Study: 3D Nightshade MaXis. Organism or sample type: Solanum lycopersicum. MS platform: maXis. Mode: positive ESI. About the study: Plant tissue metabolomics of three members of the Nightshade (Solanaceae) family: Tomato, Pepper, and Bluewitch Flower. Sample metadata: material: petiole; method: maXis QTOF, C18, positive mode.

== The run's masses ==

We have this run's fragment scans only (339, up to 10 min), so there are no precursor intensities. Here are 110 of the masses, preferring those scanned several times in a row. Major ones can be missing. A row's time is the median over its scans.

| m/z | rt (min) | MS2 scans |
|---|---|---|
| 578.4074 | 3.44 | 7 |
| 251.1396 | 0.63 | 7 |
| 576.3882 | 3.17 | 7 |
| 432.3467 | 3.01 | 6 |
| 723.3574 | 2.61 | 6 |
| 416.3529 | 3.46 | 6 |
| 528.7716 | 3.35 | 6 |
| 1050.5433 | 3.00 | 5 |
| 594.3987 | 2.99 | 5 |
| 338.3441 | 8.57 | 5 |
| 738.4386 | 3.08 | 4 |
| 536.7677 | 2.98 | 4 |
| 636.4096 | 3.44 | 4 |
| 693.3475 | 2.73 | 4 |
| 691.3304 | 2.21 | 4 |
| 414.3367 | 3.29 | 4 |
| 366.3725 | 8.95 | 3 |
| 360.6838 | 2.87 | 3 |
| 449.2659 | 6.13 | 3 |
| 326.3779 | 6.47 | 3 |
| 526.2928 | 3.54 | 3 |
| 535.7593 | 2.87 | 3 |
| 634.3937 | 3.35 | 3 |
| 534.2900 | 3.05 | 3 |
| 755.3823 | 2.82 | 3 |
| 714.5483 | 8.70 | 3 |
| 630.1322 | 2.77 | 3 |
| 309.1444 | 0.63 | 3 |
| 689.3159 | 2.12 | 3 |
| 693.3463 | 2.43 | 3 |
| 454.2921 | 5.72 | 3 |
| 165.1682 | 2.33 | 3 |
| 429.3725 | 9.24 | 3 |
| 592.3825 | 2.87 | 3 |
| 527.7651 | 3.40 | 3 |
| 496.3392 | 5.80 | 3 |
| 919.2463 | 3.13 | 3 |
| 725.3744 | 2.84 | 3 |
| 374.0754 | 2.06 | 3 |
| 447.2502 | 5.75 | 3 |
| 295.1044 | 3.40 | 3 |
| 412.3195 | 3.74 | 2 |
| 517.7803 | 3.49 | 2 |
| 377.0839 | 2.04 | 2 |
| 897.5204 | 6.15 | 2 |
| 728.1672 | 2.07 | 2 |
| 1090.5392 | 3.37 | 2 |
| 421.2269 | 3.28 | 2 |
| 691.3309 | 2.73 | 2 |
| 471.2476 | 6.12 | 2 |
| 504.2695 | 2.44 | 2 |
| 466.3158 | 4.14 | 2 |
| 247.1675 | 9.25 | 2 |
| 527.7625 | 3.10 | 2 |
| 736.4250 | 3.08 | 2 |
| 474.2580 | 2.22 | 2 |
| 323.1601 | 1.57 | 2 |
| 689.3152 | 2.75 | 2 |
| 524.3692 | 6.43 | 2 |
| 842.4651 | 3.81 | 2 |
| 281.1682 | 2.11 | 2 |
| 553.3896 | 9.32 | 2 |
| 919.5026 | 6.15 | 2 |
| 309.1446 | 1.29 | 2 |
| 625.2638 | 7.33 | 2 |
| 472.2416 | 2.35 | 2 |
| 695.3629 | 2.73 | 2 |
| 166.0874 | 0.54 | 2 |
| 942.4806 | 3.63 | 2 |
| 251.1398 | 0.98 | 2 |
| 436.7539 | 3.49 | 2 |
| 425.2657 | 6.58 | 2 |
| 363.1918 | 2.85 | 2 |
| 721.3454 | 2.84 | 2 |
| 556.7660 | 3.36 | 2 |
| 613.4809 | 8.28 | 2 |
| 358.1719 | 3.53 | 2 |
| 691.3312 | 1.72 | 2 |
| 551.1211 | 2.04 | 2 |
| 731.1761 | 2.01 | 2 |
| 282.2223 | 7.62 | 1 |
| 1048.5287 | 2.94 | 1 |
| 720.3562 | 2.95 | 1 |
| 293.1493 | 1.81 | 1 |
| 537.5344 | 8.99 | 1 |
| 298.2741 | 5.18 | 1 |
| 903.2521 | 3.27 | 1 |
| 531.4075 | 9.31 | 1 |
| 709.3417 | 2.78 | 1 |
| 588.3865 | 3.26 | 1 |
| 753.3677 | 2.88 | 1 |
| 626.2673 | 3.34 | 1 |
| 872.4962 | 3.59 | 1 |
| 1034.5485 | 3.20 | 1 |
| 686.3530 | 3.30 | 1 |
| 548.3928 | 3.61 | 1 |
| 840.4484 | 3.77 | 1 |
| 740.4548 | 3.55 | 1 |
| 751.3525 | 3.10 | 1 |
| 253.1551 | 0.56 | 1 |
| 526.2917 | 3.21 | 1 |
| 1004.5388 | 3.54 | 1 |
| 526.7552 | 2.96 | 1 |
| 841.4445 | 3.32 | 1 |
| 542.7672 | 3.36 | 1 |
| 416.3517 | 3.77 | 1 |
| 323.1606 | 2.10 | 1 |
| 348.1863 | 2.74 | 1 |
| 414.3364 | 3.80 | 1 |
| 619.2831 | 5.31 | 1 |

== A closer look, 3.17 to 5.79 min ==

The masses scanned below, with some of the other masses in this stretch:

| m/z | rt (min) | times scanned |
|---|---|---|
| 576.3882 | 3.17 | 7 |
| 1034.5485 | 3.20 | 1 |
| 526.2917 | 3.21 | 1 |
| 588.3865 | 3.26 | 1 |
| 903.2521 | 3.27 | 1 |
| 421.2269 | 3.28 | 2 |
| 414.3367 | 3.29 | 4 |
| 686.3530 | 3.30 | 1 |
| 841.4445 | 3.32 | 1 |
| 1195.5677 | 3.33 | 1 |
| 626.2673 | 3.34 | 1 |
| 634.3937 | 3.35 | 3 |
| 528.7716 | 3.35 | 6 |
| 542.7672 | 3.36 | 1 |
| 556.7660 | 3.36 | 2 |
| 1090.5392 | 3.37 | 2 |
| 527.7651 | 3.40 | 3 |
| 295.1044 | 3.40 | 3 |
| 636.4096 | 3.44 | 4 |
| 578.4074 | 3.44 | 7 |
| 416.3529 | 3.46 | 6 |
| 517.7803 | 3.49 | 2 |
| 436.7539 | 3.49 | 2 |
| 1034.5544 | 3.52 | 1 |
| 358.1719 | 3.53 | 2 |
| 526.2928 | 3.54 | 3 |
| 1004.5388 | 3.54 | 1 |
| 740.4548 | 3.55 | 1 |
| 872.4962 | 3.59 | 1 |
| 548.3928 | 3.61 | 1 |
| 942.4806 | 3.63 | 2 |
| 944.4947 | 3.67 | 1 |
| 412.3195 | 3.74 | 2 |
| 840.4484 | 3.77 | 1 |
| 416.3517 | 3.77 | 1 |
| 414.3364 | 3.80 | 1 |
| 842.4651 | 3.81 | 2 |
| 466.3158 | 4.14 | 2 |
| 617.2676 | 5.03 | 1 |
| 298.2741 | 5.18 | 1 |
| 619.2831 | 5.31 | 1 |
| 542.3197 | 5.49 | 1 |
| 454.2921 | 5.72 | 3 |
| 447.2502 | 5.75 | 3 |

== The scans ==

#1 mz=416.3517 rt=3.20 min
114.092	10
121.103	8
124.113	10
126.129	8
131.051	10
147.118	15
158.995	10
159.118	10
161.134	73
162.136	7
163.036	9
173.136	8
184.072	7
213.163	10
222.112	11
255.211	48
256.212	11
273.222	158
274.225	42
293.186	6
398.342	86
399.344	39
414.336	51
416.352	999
Ion formula C27H46NO2+; adduct and structure open. Likely class: Steroids and steroid derivatives. May be an in-source fragment.
Fragment ions: 114.092 C6H12NO+; 124.113 C8H14N+; 126.129 C8H16N+; 147.118 C11H15+; 213.163 C16H21+; 255.211 C19H27+ loss of C8H19NO2; 273.222 C19H29O+ loss of C8H17NO; 398.342 C27H44NO+ loss of H2O; 416.352 C27H46NO2+ (precursor)

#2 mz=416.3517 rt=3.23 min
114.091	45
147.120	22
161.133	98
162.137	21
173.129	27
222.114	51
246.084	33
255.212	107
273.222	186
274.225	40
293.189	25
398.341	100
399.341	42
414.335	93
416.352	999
Ion formula C27H46NO2+; adduct and structure open. May be an in-source fragment.
Fragment ions: 114.091 C6H12NO+; 161.133 C12H17+; 255.212 C19H27+ loss of C8H19NO2; 273.222 C19H29O+ loss of C8H17NO; 398.341 C27H44NO+ loss of H2O; 416.352 C27H46NO2+ (precursor)

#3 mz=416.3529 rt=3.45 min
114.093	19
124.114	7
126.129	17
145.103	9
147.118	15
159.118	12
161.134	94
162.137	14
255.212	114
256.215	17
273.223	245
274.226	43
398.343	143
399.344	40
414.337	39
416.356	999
[M+H]+ of C27H45NO2; a weak lead is Tomatidine, CC1CCC2(NC1)OC1CC3C4CCC5CC(O)CCC5(C)C4CCC3(C)C1C2C or something close to it. Likely class: Steroids and steroid derivatives. This scan alone may not settle the call.
Chance of each structure for C27H45NO2 [M+H]+: Tomatidine, CC1CCC2(NC1)OC1CC3C4CCC5CC(O)CCC5(C)C4CCC3(C)C1C2C 27%; CC1=C(CCC(C)CN)OC2CC3C4CCC5CC(O)CCC5(C)C4CCC3(C)C12 3%; not listed 70%
Fragment ions: 114.093 C6H12NO+; 255.212 C19H27+ loss of C8H19NO2; 273.223 C19H29O+ loss of C8H17NO; 398.343 C27H44NO+ loss of H2O; 416.356 C27H46NO2+ (precursor)

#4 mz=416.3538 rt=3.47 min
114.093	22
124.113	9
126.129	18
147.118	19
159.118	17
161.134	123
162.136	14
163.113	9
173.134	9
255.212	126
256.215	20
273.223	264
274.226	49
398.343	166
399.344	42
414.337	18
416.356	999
Tentative: Tomatidine (C27H45NO2, [M+H]+), CC1CCC2(NC1)OC1CC3C4CCC5CC(O)CCC5(C)C4CCC3(C)C1C2C, or a close isomer. (Steroids and steroid derivatives).
Fragment ions: 124.113 C8H14N+; 126.129 C8H16N+; 147.118 C11H15+; 159.118 C12H15+; 255.212 C19H27+ loss of C8H19NO2; 273.223 C19H29O+ loss of C8H17NO; 398.343 C27H44NO+ loss of H2O; 416.356 C27H46NO2+ (precursor)

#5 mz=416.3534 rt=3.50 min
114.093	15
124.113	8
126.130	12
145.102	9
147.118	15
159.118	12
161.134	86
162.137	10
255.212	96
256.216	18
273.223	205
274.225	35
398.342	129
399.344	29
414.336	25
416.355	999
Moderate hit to Tomatidine, CC1CCC2(NC1)OC1CC3C4CCC5CC(O)CCC5(C)C4CCC3(C)C1C2C; C27H45NO2 as [M+H]+. The formula is firmer than the structure.
Fragment ions: 124.113 C8H14N+; 145.102 C11H13+; 147.118 C11H15+; 159.118 C12H15+; 255.212 C19H27+ loss of C8H19NO2; 273.223 C19H29O+ loss of C8H17NO; 398.342 C27H44NO+ loss of H2O; 416.355 C27H46NO2+ (precursor)

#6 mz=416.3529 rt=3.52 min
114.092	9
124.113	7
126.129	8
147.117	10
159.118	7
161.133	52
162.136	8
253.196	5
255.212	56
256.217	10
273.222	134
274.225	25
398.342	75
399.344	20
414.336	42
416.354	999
C27H45NO2, [M+H]+: Tomatidine or an isomer (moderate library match). CC1CCC2(NC1)OC1CC3C4CCC5CC(O)CCC5(C)C4CCC3(C)C1C2C. (Lipids and lipid-like molecules / Steroids and steroid derivatives).
Fragment ions: 114.092 C6H12NO+; 124.113 C8H14N+; 147.117 C11H15+; 159.118 C12H15+; 161.133 C12H17+; 255.212 C19H27+ loss of C8H19NO2; 273.222 C19H29O+ loss of C8H17NO; 398.342 C27H44NO+ loss of H2O; 416.354 C27H46NO2+ (precursor)

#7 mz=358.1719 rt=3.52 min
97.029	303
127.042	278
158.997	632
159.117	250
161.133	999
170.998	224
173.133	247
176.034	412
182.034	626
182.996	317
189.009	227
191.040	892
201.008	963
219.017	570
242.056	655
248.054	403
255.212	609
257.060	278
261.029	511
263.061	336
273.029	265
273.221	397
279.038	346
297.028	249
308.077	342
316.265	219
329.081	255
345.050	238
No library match. No confident formula. Low-mass fragments fit 173.133 C13H17+, 161.133 C12H17+, 159.117 C12H15+, 97.029 C5H5O2+.

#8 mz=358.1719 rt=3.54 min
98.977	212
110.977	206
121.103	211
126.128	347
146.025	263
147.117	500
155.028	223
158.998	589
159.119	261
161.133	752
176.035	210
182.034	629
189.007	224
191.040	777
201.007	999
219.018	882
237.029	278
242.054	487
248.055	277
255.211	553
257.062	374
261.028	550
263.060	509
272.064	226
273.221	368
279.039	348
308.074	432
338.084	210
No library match. No confident formula. Low-mass fragments fit 161.133 C12H17+, 147.117 C11H15+, 126.128 C8H16N+.

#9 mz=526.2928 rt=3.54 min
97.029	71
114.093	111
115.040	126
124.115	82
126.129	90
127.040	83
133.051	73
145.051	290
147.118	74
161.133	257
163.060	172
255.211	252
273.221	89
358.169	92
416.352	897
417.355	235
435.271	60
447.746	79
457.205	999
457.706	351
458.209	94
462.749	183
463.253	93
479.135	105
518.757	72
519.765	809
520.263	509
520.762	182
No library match. No confident formula. Low-mass fragments fit 161.133 C12H17+, 147.118 C11H15+, 126.129 C8H16N+, 97.029 C5H5O2+.

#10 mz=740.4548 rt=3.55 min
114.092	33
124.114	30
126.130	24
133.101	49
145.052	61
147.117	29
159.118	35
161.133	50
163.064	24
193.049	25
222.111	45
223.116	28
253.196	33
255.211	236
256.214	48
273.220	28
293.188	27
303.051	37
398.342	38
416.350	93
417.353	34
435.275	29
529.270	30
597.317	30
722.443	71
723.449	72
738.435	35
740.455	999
Ion C39H66NO12+, likely [M+H]+ of C39H65NO12; structure open. Likely class: Steroids and steroid derivatives.
Fragment ions: 114.092 C6H12NO+; 133.101 C10H13+; 147.117 C11H15+; 159.118 C12H15+; 161.133 C12H17+; 193.049 C10H9O4+; 222.111 C12H16NO3+; 253.196 C19H25+; 255.211 C19H27+; 273.220 C19H29O+; 293.188 C21H25O+; 303.051 C15H11O7+; 398.342 C27H44NO+; 416.350 C27H46NO2+; 435.275 C25H39O6+; 722.443 C39H64NO11+ loss of H2O; 740.455 C39H66NO12+ (precursor)

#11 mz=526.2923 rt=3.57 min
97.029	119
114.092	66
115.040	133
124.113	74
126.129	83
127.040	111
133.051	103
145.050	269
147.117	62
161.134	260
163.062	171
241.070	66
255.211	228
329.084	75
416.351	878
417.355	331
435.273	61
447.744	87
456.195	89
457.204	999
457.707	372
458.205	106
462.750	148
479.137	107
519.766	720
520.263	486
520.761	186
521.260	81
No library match. No confident formula. Low-mass fragments fit 147.117 C11H15+, 114.092 C6H12NO+, 97.029 C5H5O2+.

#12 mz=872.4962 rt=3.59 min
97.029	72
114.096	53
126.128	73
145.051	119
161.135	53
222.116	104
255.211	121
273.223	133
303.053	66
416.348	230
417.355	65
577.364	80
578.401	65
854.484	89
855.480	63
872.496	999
Ion C44H74NO16+, likely [M+H]+ of C44H73NO16; structure open. Likely class: Steroids and steroid derivatives.
Chance of each structure for C44H73NO16 [M+H]+: CC1CCC2(NC1)OC1CC3C4CCC5CC(OC6OC(CO)C(OC7OC(CO)C(O)C(O)C7OC7OCC(O)C(O)C7O)C(O)C6O)CCC5(C)C4CCC3(C)C1C2C 7%; CC1CCC2(NC1)OC1CC3C4CCC5CC(OC6OC(CO)C(O)C(OC7OCC(O)C(O)C7O)C6OC6OC(CO)C(O)C(O)C6O)CCC5(C)C4CCC3(C)C1C2C (in silico) 3%; not listed 90%
Fragment ions: 97.029 C5H5O2+; 126.128 C8H16N+; 145.051 C6H9O4+; 255.211 C19H27+; 273.223 C19H29O+; 303.053 C8H15O12+; 417.355 C24H49O5+; 854.484 C44H72NO15+ loss of H2O; 855.480 C44H71O16+ loss of NH3; 872.496 C44H74NO16+ (precursor)

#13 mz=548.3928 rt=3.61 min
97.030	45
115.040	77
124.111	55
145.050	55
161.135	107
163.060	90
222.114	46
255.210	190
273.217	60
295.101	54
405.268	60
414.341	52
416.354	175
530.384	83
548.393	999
Ion C32H54NO6+, likely [M+H]+ of C32H53NO6; structure open. Likely class: Steroids and steroid derivatives.
Chance of each structure for C32H53NO6 [M+H]+: CC1CCC2(NC1)OC1CC3C4CCC5CC(OC6OCC(O)C(O)C6O)CCC5(C)C4CCC3(C)C1C2C (in silico) 14%; not listed 86%
Fragment ions: 124.111 C8H14N+; 145.050 C6H9O4+; 163.060 C6H11O5+; 222.114 C12H16NO3+; 255.210 C19H27+; 416.354 C27H46NO2+ loss of C5H8O4; 530.384 C32H52NO5+ loss of H2O; 548.393 C32H54NO6+ (precursor)

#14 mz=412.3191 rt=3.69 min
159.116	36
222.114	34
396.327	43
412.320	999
Ion formula probably C27H42NO2+.

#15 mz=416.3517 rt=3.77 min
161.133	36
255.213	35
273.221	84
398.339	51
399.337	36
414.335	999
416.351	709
Ion formula C27H46NO2+; adduct and structure open. This scan alone may not settle the call.

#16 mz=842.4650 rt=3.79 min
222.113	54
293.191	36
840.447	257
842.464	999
Ion formula probably C44H69NNaO13+.

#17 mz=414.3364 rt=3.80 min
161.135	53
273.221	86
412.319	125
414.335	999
Ion formula C27H44NO2+; adduct and structure open.

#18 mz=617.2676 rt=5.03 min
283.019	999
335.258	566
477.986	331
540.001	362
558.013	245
Tentatively the lipid LPI 18:3 (C27H47O12P, [M+Na]+). This ion alone may not settle the call.
Fragment ions: 283.019 C6H13NaO9P+

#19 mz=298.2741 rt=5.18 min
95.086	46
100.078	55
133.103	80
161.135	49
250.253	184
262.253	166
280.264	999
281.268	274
Tentatively the lipid SPB 18:2;O2 (C18H35NO2, [M+H]+).
Fragment ions: 95.086 C7H11+; 250.253 C17H32N+ loss of CH4O2; 262.253 C18H32N+ loss of 2 H2O; 280.264 C18H34NO+ loss of H2O

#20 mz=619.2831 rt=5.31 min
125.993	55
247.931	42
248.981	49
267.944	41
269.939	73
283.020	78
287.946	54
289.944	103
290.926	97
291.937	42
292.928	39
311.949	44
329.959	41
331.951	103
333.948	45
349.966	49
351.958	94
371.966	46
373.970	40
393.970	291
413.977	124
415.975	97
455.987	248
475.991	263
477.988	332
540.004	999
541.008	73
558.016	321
Ion formula C27H49NaO12P+; adduct and structure open. This scan alone may not settle the call. Much of the strong signal is not assigned to this ion.

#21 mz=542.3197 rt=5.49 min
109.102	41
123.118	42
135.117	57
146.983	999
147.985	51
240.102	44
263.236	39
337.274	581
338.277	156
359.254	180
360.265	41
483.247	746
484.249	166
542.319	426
Ion C26H50NNaO7P+, likely [M+Na]+ of C26H50NO7P; structure open. Likely class: Glycerophospholipids.
Fragment ions: 109.102 C8H13+; 123.118 C9H15+; 135.117 C10H15+; 240.102 C15H14NO2+; 359.254 C21H36NaO3+ loss of C5H14NO4P; 483.247 C23H41NaO7P+ loss of C3H9N; 542.319 C26H50NNaO7P+ (precursor)

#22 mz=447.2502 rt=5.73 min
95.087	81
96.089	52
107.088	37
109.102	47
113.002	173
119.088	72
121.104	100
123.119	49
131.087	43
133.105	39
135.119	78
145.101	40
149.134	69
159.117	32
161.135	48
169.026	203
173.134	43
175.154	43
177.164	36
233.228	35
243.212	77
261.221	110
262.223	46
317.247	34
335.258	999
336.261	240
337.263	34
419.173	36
Ion C22H40O7P+, likely [M+H]+ of C22H39O7P; structure open. Likely class: Glycerophospholipids. This scan alone may not settle the call.
Chance of each structure for C22H39O7P [M+H]+: CCC=CCC=CCC=CCCCCCCCC(=O)OCC(O)COP(=O)(O)OC (in silico) 10%; CCC=CCC=CCC=CCCCCCCCC(=O)OC(CO)COP(=O)(O)OC (in silico) 4%; not listed 86%
Fragment ions: 109.102 C8H13+; 145.101 C11H13+; 149.134 C11H17+; 169.026 C4H10O5P+; 173.134 C13H17+; 243.212 C18H27+; 261.221 C18H29O+ loss of C4H11O6P; 335.258 C21H35O3+ loss of CH5O4P

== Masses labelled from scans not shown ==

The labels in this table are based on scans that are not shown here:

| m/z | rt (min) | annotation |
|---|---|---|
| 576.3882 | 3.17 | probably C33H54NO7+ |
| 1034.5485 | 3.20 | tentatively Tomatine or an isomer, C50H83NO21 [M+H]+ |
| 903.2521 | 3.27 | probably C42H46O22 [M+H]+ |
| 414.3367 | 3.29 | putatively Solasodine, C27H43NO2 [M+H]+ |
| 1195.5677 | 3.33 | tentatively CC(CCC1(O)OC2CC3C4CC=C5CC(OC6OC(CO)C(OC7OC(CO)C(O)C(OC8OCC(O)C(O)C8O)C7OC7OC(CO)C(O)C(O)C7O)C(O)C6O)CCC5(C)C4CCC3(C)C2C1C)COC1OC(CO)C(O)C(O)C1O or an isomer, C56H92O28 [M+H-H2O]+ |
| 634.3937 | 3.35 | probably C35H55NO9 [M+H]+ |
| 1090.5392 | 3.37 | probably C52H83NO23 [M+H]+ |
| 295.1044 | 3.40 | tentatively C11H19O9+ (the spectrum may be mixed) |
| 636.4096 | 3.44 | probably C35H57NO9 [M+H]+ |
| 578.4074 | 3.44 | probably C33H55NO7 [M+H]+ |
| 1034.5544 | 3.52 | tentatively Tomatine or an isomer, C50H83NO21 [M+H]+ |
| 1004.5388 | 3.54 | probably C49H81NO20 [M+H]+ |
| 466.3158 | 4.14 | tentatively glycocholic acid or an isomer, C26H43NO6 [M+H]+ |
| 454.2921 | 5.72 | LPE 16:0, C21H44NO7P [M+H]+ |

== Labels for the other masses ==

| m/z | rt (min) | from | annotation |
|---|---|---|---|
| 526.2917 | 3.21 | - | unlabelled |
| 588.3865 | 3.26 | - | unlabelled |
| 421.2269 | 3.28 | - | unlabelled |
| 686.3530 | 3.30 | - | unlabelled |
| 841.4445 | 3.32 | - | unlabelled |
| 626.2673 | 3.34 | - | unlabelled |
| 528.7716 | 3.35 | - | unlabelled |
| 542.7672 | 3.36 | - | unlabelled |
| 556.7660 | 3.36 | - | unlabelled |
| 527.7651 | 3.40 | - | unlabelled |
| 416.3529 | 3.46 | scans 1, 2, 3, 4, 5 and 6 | tentatively Tomatidine or an isomer, C27H45NO2 [M+H]+ |
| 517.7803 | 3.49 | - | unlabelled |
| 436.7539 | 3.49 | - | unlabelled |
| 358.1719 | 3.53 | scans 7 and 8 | unlabelled |
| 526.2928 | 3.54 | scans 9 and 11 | unlabelled |
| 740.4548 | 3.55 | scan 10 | probably C39H65NO12 [M+H]+ |
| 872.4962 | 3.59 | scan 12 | probably C44H73NO16 [M+H]+ |
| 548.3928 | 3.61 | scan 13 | probably C32H53NO6 [M+H]+ |
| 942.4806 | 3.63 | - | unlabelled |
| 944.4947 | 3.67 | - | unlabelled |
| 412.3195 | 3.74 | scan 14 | tentatively C27H42NO2+ |
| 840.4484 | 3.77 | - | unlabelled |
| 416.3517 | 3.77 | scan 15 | probably C27H46NO2+ |
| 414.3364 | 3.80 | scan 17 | probably C27H44NO2+ |
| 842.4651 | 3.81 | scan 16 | tentatively C44H69NNaO13+ |
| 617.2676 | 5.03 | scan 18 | tentatively LPI 18:3, C27H47O12P [M+Na]+ |
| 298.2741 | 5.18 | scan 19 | tentatively SPB 18:2;O2, C18H35NO2 [M+H]+ |
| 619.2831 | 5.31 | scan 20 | probably C27H49NaO12P+ (the spectrum may be mixed) |
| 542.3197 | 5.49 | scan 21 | probably C26H50NO7P [M+Na]+ |
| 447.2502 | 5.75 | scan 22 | probably C22H39O7P [M+H]+ |